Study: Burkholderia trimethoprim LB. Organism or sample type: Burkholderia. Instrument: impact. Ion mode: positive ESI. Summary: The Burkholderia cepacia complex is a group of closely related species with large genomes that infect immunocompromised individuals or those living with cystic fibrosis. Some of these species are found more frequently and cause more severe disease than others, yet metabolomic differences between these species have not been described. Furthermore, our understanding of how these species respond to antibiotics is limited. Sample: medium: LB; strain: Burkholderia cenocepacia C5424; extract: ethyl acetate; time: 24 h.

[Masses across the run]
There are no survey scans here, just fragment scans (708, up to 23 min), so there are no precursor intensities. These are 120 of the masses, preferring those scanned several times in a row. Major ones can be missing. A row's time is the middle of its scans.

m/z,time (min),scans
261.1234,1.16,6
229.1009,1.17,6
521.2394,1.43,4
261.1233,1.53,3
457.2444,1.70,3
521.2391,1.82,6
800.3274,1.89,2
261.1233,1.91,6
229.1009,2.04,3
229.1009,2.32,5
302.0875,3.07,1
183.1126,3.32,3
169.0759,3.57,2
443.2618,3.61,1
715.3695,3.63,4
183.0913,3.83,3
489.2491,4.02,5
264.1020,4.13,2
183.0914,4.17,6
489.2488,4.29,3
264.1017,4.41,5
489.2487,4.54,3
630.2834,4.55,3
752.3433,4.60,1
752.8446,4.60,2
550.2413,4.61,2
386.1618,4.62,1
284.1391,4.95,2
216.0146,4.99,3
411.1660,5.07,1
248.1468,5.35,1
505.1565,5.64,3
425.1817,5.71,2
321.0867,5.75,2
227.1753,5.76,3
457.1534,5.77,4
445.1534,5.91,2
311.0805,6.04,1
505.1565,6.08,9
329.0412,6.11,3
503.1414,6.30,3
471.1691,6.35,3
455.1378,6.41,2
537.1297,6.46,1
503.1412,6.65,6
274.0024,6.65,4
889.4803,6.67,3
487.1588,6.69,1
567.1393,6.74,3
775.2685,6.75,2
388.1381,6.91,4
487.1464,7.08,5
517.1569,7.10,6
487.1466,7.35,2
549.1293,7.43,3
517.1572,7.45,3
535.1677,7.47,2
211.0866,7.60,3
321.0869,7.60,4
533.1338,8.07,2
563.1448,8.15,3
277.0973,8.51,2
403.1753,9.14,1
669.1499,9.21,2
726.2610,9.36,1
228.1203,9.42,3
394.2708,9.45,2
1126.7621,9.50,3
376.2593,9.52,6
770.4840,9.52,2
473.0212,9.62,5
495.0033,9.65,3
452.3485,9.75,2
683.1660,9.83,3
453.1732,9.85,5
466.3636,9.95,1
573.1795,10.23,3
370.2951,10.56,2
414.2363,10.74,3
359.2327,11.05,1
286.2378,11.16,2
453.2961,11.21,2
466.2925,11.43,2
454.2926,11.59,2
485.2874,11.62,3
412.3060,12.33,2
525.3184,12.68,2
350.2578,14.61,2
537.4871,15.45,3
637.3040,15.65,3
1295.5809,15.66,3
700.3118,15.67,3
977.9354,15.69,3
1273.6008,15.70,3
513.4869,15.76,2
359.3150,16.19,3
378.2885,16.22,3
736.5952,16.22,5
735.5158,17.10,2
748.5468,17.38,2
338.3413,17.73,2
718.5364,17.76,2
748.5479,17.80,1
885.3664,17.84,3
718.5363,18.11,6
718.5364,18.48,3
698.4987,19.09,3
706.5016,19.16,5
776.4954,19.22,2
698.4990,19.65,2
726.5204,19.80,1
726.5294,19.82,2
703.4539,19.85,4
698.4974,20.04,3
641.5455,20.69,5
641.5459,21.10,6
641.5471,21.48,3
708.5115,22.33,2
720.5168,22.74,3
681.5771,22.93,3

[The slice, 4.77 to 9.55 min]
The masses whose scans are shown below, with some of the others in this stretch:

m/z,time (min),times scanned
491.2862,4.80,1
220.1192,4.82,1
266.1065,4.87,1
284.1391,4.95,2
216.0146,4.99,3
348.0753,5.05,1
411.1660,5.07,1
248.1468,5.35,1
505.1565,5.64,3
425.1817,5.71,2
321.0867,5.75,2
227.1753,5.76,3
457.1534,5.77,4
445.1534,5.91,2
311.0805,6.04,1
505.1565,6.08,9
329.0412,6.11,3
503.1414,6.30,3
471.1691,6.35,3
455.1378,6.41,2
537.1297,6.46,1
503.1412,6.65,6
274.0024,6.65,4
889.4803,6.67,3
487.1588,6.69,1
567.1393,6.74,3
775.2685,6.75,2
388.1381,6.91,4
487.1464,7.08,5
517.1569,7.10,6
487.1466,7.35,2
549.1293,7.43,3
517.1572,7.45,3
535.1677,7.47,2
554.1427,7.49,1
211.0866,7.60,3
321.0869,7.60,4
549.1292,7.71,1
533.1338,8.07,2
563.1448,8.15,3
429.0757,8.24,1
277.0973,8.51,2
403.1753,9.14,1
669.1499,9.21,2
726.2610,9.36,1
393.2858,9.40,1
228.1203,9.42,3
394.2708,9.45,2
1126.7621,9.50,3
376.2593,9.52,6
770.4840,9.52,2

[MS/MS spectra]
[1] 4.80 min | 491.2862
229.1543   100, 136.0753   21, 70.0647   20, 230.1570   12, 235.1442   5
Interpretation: Tentatively tyrosyl-l-valyl-l-prolyl-l-leucine, CC(C)CC(NC(=O)C1CCCN1C(=O)C(NC(=O)C(N)Cc1ccc(O)cc1)C(C)C)C(=O)O or a related isomer (C25H38N4O6, [M+H]+). (p = 0.52).
Possible structures for C25H38N4O6 [M+H]+ (probability): tyrosyl-l-valyl-l-prolyl-l-leucine, CC(C)CC(NC(=O)C1CCCN1C(=O)C(NC(=O)C(N)Cc1ccc(O)cc1)C(C)C)C(=O)O 0.39; CCC(C)C(NC(=O)C1CCCN1C(=O)C(NC(=O)C(N)Cc1ccc(O)cc1)C(C)C)C(=O)O (in silico) 0.04; something else 0.57
Fragment ions: 70.0647 C4H8N+; 136.0753 C8H10NO+; 229.1543 C11H21N2O3+; 235.1442 C13H19N2O2+

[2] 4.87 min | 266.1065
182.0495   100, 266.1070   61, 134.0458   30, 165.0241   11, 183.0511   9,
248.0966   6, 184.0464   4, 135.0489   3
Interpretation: Likely CSc1nc(NCC=C(C)CO)c2[nH]cnc2n1 (C11H15N5OS, [M+H]+). (p = 0.73). Likely class: Imidazopyrimidines.
Possible structures for C11H15N5OS [M+H]+ (probability): CSc1nc(NCC=C(C)CO)c2[nH]cnc2n1 0.73; something else 0.27
Fragment ions: 134.0458 C5H4N5+; 165.0241 C8H7NOS+•; 182.0495 C6H8N5S+ (C5H8O lost); 248.0966 C11H14N5S+ (H2O lost); 266.1070 C11H16N5OS+ (precursor)

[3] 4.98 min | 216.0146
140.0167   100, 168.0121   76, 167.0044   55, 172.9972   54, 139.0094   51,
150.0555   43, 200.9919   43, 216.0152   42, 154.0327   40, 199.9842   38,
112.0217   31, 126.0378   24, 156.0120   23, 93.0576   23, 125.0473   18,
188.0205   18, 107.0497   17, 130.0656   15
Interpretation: Likely formula C8H9NO2S2 ([M+H]+, ion C8H10NO2S2+). (p = 0.93).
Possible structures for C8H9NO2S2 [M+H]+ (probability): CSC1=CC(=O)C(N)=C(SC)C1=O (in silico) 0.08; CSC1=C(SC)C(=O)C(N)=CC1=O (in silico) 0.07; something else 0.85
Fragment ions: 93.0576 C6H7N+•; 107.0497 C7H7O+; 112.0217 C5H6NS+; 125.0473 C6H7NO2+•; 126.0378 C6H8NS+ (C2H2O2S lost); 139.0094 C6H5NOS+•; 140.0167 C6H6NOS+ (C2H4OS lost); 150.0555 C8H8NO2+ (H2S2 lost); 154.0327 C7H8NOS+ (CH2OS lost); 156.0120 C6H6NO2S+ (C2H4S lost); 167.0044 C7H5NO2S+•; 168.0121 C7H6NO2S+ (CH4S lost); 172.9972 C6H7NOS2+•; 188.0205 C7H10NOS2+ (CO lost); 199.9842 C7H6NO2S2+ (CH4 lost); 200.9919 C7H7NO2S2+•; 216.0152 C8H10NO2S2+ (precursor)

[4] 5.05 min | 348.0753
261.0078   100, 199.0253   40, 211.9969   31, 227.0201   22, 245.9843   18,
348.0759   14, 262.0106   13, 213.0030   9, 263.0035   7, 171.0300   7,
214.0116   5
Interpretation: Ion formula probably C14H22NO3S3+. (p = 0.87).
Fragment ions: 171.0300 C8H11S2+; 199.0253 C9H11OS2+; 211.9969 C9H8O2S2+•; 227.0201 C10H11O2S2+; 245.9843 C9H10O2S3+•; 261.0078 C10H13O2S3+ (C4H9NO lost); 348.0759 C14H22NO3S3+ (precursor)

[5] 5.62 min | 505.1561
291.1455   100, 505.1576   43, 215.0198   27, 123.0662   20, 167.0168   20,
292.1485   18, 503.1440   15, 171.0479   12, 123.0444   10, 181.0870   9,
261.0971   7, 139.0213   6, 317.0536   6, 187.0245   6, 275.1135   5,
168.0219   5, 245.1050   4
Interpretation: Ion formula probably C23H29N4O5S2+. (p = 0.53).
Fragment ions: 123.0444 C7H7O2+; 123.0662 C5H7N4+; 139.0213 C7H7OS+; 167.0168 C8H7O2S+; 171.0479 C8H11O2S+; 505.1576 C23H29N4O5S2+ (precursor)

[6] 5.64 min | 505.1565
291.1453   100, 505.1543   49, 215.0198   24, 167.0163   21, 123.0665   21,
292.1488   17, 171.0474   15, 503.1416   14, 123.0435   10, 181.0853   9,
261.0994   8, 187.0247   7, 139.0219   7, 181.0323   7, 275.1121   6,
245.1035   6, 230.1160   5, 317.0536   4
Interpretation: Ion formula probably C23H29N4O5S2+. (p = 0.53).
Fragment ions: 123.0435 C7H7O2+; 123.0665 C5H7N4+; 139.0219 C7H7OS+; 167.0163 C8H7O2S+; 171.0474 C8H11O2S+; 181.0323 C9H9O2S+; 181.0853 C10H13O3+; 505.1543 C23H29N4O5S2+ (precursor)

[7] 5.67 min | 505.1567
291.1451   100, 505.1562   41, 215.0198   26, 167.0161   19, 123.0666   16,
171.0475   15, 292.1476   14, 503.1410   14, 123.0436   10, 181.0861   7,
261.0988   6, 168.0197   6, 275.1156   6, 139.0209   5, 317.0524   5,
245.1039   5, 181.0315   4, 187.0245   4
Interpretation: Ion formula probably C23H29N4O5S2+. (p = 0.53).
Fragment ions: 123.0436 C7H7O2+; 123.0666 C5H7N4+; 139.0209 C7H7OS+; 167.0161 C8H7O2S+; 171.0475 C8H11O2S+; 181.0315 C9H9O2S+; 181.0861 C10H13O3+; 245.1039 C12H13N4O2+; 261.0988 C12H13N4O3+; 505.1562 C23H29N4O5S2+ (precursor)

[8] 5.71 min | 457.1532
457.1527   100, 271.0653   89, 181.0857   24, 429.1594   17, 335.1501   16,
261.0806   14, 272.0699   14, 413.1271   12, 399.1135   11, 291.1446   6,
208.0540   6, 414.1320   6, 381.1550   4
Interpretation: Likely formula C22H24N4O5S ([M+H]+, ion C22H25N4O5S+). (p = 0.85).
Fragment ions: 181.0857 C10H13O3+; 208.0540 C9H10N3OS+; 261.0806 C12H13N4OS+; 271.0653 C13H11N4OS+; 291.1446 C14H19N4O3+; 335.1501 C19H19N4O2+; 381.1550 C20H21N4O4+ (C2H4OS lost); 413.1271 C20H21N4O4S+ (C2H4O lost); 429.1594 C21H25N4O4S+ (CO lost); 457.1527 C22H25N4O5S+ (precursor)

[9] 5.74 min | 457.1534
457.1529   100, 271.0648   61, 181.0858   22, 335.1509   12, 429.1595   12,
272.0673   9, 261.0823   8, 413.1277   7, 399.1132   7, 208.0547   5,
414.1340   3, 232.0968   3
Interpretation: Likely formula C22H24N4O5S ([M+H]+, ion C22H25N4O5S+). (p = 0.86).
Fragment ions: 181.0858 C10H13O3+; 208.0547 C9H10N3OS+; 232.0968 C13H14NO3+; 261.0823 C14H15NO2S+•; 271.0648 C13H11N4OS+; 335.1509 C19H19N4O2+; 413.1277 C20H21N4O4S+ (C2H4O lost); 429.1595 C21H25N4O4S+ (CO lost); 457.1529 C22H25N4O5S+ (precursor)

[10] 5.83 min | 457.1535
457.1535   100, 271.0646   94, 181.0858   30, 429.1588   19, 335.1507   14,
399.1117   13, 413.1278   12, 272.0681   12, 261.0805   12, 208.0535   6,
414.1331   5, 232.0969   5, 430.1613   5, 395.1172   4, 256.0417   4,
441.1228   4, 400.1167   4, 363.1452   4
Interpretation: Likely formula C22H24N4O5S ([M+H]+, ion C22H25N4O5S+). (p = 0.85).
Fragment ions: 181.0858 C10H13O3+; 208.0535 C9H10N3OS+; 232.0969 C13H14NO3+; 256.0417 C14H10NO2S+; 261.0805 C12H13N4OS+; 271.0646 C13H11N4OS+; 335.1507 C19H19N4O2+; 395.1172 C20H19N4O3S+ (C2H6O2 lost); 399.1117 C19H19N4O4S+ (C3H6O lost); 413.1278 C20H21N4O4S+ (C2H4O lost); 429.1588 C21H25N4O4S+ (CO lost); 457.1535 C22H25N4O5S+ (precursor)

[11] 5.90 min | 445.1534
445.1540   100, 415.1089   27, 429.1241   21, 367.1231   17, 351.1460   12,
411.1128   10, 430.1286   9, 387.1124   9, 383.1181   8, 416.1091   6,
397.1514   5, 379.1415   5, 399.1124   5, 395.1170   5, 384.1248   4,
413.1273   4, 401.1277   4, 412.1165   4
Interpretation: Likely formula C21H24N4O5S ([M+H]+, ion C21H25N4O5S+). (p = 0.95).
Fragment ions: 351.1460 C19H19N4O3+ (C2H6O2S lost); 367.1231 C19H19N4O2S+ (C2H6O3 lost); 379.1415 C20H19N4O4+; 383.1181 C19H19N4O3S+ (C2H6O2 lost); 387.1124 C18H19N4O4S+ (C3H6O lost); 395.1170 C20H19N4O3S+; 397.1514 C20H21N4O5+ (CH4S lost); 399.1124 C19H19N4O4S+ (C2H6O lost); 401.1277 C19H21N4O4S+ (C2H4O lost); 411.1128 C20H19N4O4S+; 413.1273 C20H21N4O4S+ (CH4O lost); 429.1241 C20H21N4O5S+ (CH4 lost); 445.1540 C21H25N4O5S+ (precursor)

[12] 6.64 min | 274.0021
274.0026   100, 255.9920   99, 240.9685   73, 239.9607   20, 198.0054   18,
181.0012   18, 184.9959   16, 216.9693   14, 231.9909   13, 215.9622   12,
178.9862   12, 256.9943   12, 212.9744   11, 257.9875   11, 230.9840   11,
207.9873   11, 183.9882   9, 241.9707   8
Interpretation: [M+H]+ of 7-hydroxy-5,8-bis(methylsulanyl)-4H-1,4-benzothiazin-3-one (C10H11NO2S3); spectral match. CSc1cc(O)c(SC)c2c1NC(=O)CS2.
Fragment ions: 178.9862 C8H5NS2+•; 181.0012 C8H7NS2+•; 183.9882 C7H6NOS2+ (C3H6OS lost); 184.9959 C7H7NOS2+•; 212.9744 C8H7NS3+•; 216.9693 C7H7NOS3+•; 230.9840 C8H9NOS3+•; 231.9909 C8H10NOS3+ (C2H2O lost); 239.9607 C9H6NOS3+; 240.9685 C9H7NOS3+•; 255.9920 C10H10NOS3+ (H2O lost); 274.0026 C10H12NO2S3+ (precursor)

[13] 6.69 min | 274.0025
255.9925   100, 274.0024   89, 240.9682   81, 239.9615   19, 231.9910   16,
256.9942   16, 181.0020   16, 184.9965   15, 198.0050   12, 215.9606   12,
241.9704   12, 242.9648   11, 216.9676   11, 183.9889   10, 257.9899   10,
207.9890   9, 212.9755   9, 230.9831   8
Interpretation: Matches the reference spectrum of 7-hydroxy-5,8-bis(methylsulanyl)-4H-1,4-benzothiazin-3-one. Formula C10H11NO2S3, ion [M+H]+, structure CSc1cc(O)c(SC)c2c1NC(=O)CS2.
Fragment ions: 181.0020 C8H7NS2+•; 183.9889 C7H6NOS2+ (C3H6OS lost); 184.9965 C7H7NOS2+•; 198.0050 C8H8NOS2+ (C2H4OS lost); 207.9890 C9H6NOS2+; 215.9606 C7H6NOS3+ (C3H6O lost); 216.9676 C7H7NOS3+•; 231.9910 C8H10NOS3+ (C2H2O lost); 239.9615 C9H6NOS3+; 240.9682 C9H7NOS3+•; 255.9925 C10H10NOS3+ (H2O lost); 274.0024 C10H12NO2S3+ (precursor)

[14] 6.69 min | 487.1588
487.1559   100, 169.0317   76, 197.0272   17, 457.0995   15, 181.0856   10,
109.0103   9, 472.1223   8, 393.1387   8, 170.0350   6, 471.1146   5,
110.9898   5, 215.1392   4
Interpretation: Candidate ion formulas, none certain: C17H31N2O12S+, score 0.42.

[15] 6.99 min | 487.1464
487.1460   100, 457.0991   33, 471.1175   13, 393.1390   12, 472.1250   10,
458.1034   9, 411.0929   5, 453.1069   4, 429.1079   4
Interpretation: Ion C21H21F2N8O2S+; neutral C21H20F2N8O2S, RDBE 15; structure open.
Fragment ions: 393.1390 C19H15F2N8+ (C2H6O2S lost); 411.0929 C18H13F2N8S+ (C3H8O2 lost); 429.1079 C20H17F2N5O2S+•; 453.1069 C20H15F2N8OS+; 457.0991 C19H15F2N8O2S+ (C2H6 lost); 471.1175 C20H17F2N8O2S+ (CH4 lost); 472.1250 C20H18F2N8O2S+•; 487.1460 C21H21F2N8O2S+ (precursor)

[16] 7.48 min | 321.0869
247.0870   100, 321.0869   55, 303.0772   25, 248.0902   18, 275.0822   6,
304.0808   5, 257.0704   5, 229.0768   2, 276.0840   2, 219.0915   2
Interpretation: Likely formula C18H12N2O4 ([M+H]+, ion C18H13N2O4+). (p = 0.73).
Fragment ions: 247.0870 C16H11N2O+ (C2H2O3 lost); 257.0704 C17H9N2O+ (CH2O2 + H2O lost); 275.0822 C17H11N2O2+ (CH2O2 lost); 303.0772 C18H11N2O3+ (H2O lost); 321.0869 C18H13N2O4+ (precursor)

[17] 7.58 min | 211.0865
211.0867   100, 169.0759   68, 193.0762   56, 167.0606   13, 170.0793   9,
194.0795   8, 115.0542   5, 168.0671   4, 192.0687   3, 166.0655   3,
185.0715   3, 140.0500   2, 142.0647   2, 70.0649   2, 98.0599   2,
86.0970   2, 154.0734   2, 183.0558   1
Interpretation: Neutral formula C13H10N2O ([M+H]+); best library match 1-acetyl beta carboline, SMILES CC(=O)c1nccc2c1[nH]c1ccccc12.
Fragment ions: 166.0655 C12H8N+ (CH3NO lost); 167.0606 C11H7N2+ (C2H4O lost); 169.0759 C11H9N2+ (C2H2O lost); 185.0715 C11H9N2O+ (C2H2 lost); 193.0762 C13H9N2+ (H2O lost); 211.0867 C13H11N2O+ (precursor)

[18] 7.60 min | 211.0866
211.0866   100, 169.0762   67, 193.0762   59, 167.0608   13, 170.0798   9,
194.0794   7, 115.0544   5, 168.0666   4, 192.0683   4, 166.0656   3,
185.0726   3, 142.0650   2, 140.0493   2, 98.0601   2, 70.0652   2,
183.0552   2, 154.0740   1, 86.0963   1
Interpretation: Neutral formula C13H10N2O ([M+H]+); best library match 1-acetyl beta carboline, SMILES CC(=O)c1nccc2c1[nH]c1ccccc12.
Fragment ions: 166.0656 C12H8N+ (CH3NO lost); 167.0608 C11H7N2+ (C2H4O lost); 169.0762 C11H9N2+ (C2H2O lost); 193.0762 C13H9N2+ (H2O lost); 211.0866 C13H11N2O+ (precursor)

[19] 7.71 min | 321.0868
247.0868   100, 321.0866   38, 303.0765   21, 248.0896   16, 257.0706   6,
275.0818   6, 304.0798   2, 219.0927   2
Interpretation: Likely formula C18H12N2O4 ([M+H]+, ion C18H13N2O4+). (p = 0.73).
Fragment ions: 247.0868 C16H11N2O+ (C2H2O3 lost); 257.0706 C17H9N2O+ (CH2O2 + H2O lost); 275.0818 C17H11N2O2+ (CH2O2 lost); 303.0765 C18H11N2O3+ (H2O lost); 321.0866 C18H13N2O4+ (precursor)

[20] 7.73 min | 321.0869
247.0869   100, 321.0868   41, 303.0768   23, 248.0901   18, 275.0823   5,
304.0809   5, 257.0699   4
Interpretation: Likely formula C18H12N2O4 ([M+H]+, ion C18H13N2O4+). (p = 0.73).
Fragment ions: 247.0869 C16H11N2O+ (C2H2O3 lost); 275.0823 C17H11N2O2+ (CH2O2 lost); 303.0768 C18H11N2O3+ (H2O lost); 321.0868 C18H13N2O4+ (precursor)

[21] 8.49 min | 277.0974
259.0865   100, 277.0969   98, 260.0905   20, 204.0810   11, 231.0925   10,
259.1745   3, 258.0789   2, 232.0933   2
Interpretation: Likely formula C17H12N2O2 ([M+H]+, ion C17H13N2O2+). (p = 0.98).
Fragment ions: 204.0810 C15H10N+ (C2H3NO2 lost); 231.0925 C16H11N2+ (CH2O2 lost); 259.0865 C17H11N2O+ (H2O lost); 277.0969 C17H13N2O2+ (precursor)

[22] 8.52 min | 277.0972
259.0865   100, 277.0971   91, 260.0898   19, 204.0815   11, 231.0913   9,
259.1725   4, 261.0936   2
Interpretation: Likely formula C17H12N2O2 ([M+H]+, ion C17H13N2O2+). (p = 0.98).
Fragment ions: 204.0815 C15H10N+ (C2H3NO2 lost); 231.0913 C16H11N2+ (CH2O2 lost); 259.0865 C17H11N2O+ (H2O lost); 277.0971 C17H13N2O2+ (precursor)

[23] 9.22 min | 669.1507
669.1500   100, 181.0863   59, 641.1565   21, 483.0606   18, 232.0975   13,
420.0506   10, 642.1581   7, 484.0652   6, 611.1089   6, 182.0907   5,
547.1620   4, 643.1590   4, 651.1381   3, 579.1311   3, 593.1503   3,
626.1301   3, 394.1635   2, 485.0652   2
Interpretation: Ion C28H23F2N8O10+; neutral C28H22F2N8O10, RDBE 21; structure open.
Fragment ions: 611.1089 C25H17F2N8O9+ (C3H6O lost); 641.1565 C27H23F2N8O9+ (CO lost); 651.1381 C28H21F2N8O9+ (H2O lost); 669.1500 C28H23F2N8O10+ (precursor)

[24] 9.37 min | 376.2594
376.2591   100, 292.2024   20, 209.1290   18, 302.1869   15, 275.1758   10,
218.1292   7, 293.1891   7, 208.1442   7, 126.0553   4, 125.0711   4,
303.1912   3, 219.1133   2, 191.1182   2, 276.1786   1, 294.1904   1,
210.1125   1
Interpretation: Ion formula C21H34N3O3+; adduct and structure open. (p = 0.94).
Fragment ions: 125.0711 C6H9N2O+; 126.0553 C6H8NO2+; 191.1182 C11H15N2O+; 208.1442 C11H18N3O+; 209.1290 C11H17N2O2+; 210.1125 C11H16NO3+; 218.1292 C12H16N3O+; 219.1133 C12H15N2O2+; 275.1758 C16H23N2O2+; 292.2024 C16H26N3O2+ (C5H8O lost); 302.1869 C17H24N3O2+ (C4H10O lost); 376.2591 C21H34N3O3+ (precursor)

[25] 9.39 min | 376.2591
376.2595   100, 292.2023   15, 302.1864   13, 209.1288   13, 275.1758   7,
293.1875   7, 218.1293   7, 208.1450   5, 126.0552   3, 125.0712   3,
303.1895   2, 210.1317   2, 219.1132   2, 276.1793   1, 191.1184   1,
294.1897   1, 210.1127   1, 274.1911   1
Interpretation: Ion formula C21H34N3O3+; adduct and structure open. (p = 0.94).
Fragment ions: 125.0712 C6H9N2O+; 126.0552 C6H8NO2+; 191.1184 C11H15N2O+; 208.1450 C11H18N3O+; 209.1288 C11H17N2O2+; 210.1127 C11H16NO3+; 218.1293 C12H16N3O+; 219.1132 C12H15N2O2+; 274.1911 C16H24N3O+; 275.1758 C16H23N2O2+; 292.2023 C16H26N3O2+ (C5H8O lost); 293.1875 C19H23N3+•; 302.1864 C17H24N3O2+ (C4H10O lost); 376.2595 C21H34N3O3+ (precursor)

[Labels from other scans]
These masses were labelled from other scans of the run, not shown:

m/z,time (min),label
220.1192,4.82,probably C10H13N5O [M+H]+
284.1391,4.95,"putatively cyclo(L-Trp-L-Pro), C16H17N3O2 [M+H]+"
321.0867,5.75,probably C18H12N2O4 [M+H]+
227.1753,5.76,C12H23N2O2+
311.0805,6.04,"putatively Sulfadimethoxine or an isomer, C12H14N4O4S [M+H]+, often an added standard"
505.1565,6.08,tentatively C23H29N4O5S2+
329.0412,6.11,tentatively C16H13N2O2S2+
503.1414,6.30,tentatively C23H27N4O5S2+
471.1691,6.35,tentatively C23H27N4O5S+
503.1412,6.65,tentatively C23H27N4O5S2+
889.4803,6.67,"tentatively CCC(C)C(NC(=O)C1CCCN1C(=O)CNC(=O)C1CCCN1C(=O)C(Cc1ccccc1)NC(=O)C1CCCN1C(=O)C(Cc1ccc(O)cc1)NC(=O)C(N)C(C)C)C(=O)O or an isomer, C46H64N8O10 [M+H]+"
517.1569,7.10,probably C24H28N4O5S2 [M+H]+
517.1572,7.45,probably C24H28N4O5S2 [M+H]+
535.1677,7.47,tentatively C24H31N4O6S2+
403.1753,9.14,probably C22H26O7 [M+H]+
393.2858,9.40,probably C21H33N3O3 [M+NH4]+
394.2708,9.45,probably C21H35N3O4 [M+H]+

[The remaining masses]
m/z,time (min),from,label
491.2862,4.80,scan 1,"tentatively tyrosyl-l-valyl-l-prolyl-l-leucine or an isomer, C25H38N4O6 [M+H]+"
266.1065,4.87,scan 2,"likely CSc1nc(NCC=C(C)CO)c2[nH]cnc2n1, C11H15N5OS [M+H]+"
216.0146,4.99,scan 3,probably C8H9NO2S2 [M+H]+
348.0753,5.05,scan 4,tentatively C14H22NO3S3+
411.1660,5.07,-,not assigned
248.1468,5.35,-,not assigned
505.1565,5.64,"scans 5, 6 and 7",tentatively C23H29N4O5S2+
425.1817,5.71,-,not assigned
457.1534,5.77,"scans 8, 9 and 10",probably C22H24N4O5S [M+H]+
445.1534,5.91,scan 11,probably C21H24N4O5S [M+H]+
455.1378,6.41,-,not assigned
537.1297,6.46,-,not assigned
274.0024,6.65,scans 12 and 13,"putatively 7-hydroxy-5,8-bis(methylsulanyl)-4H-1,4-benzothiazin-3-one, C10H11NO2S3 [M+H]+"
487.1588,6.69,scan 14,not assigned
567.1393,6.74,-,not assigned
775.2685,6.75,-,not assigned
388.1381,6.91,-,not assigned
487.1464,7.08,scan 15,C21H21F2N8O2S+
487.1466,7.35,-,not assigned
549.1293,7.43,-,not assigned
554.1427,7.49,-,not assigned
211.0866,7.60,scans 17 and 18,"putatively 1-acetyl beta carboline, C13H10N2O [M+H]+"
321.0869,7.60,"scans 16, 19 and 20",probably C18H12N2O4 [M+H]+
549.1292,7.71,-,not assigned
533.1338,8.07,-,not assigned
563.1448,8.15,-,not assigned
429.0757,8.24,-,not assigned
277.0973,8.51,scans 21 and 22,probably C17H12N2O2 [M+H]+
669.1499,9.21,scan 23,C28H23F2N8O10+
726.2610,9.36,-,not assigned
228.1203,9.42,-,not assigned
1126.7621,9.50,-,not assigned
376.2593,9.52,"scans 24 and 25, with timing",probably [M+H-H2O]+ of the molecule that gives 394.2708 (C21H35N3O4)
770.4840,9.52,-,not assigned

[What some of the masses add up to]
- At 9.45 min, 2 masses probably come from one molecule, C21H35N3O4: 394.2708 [M+H]+ and 376.2593 [M+H-H2O]+.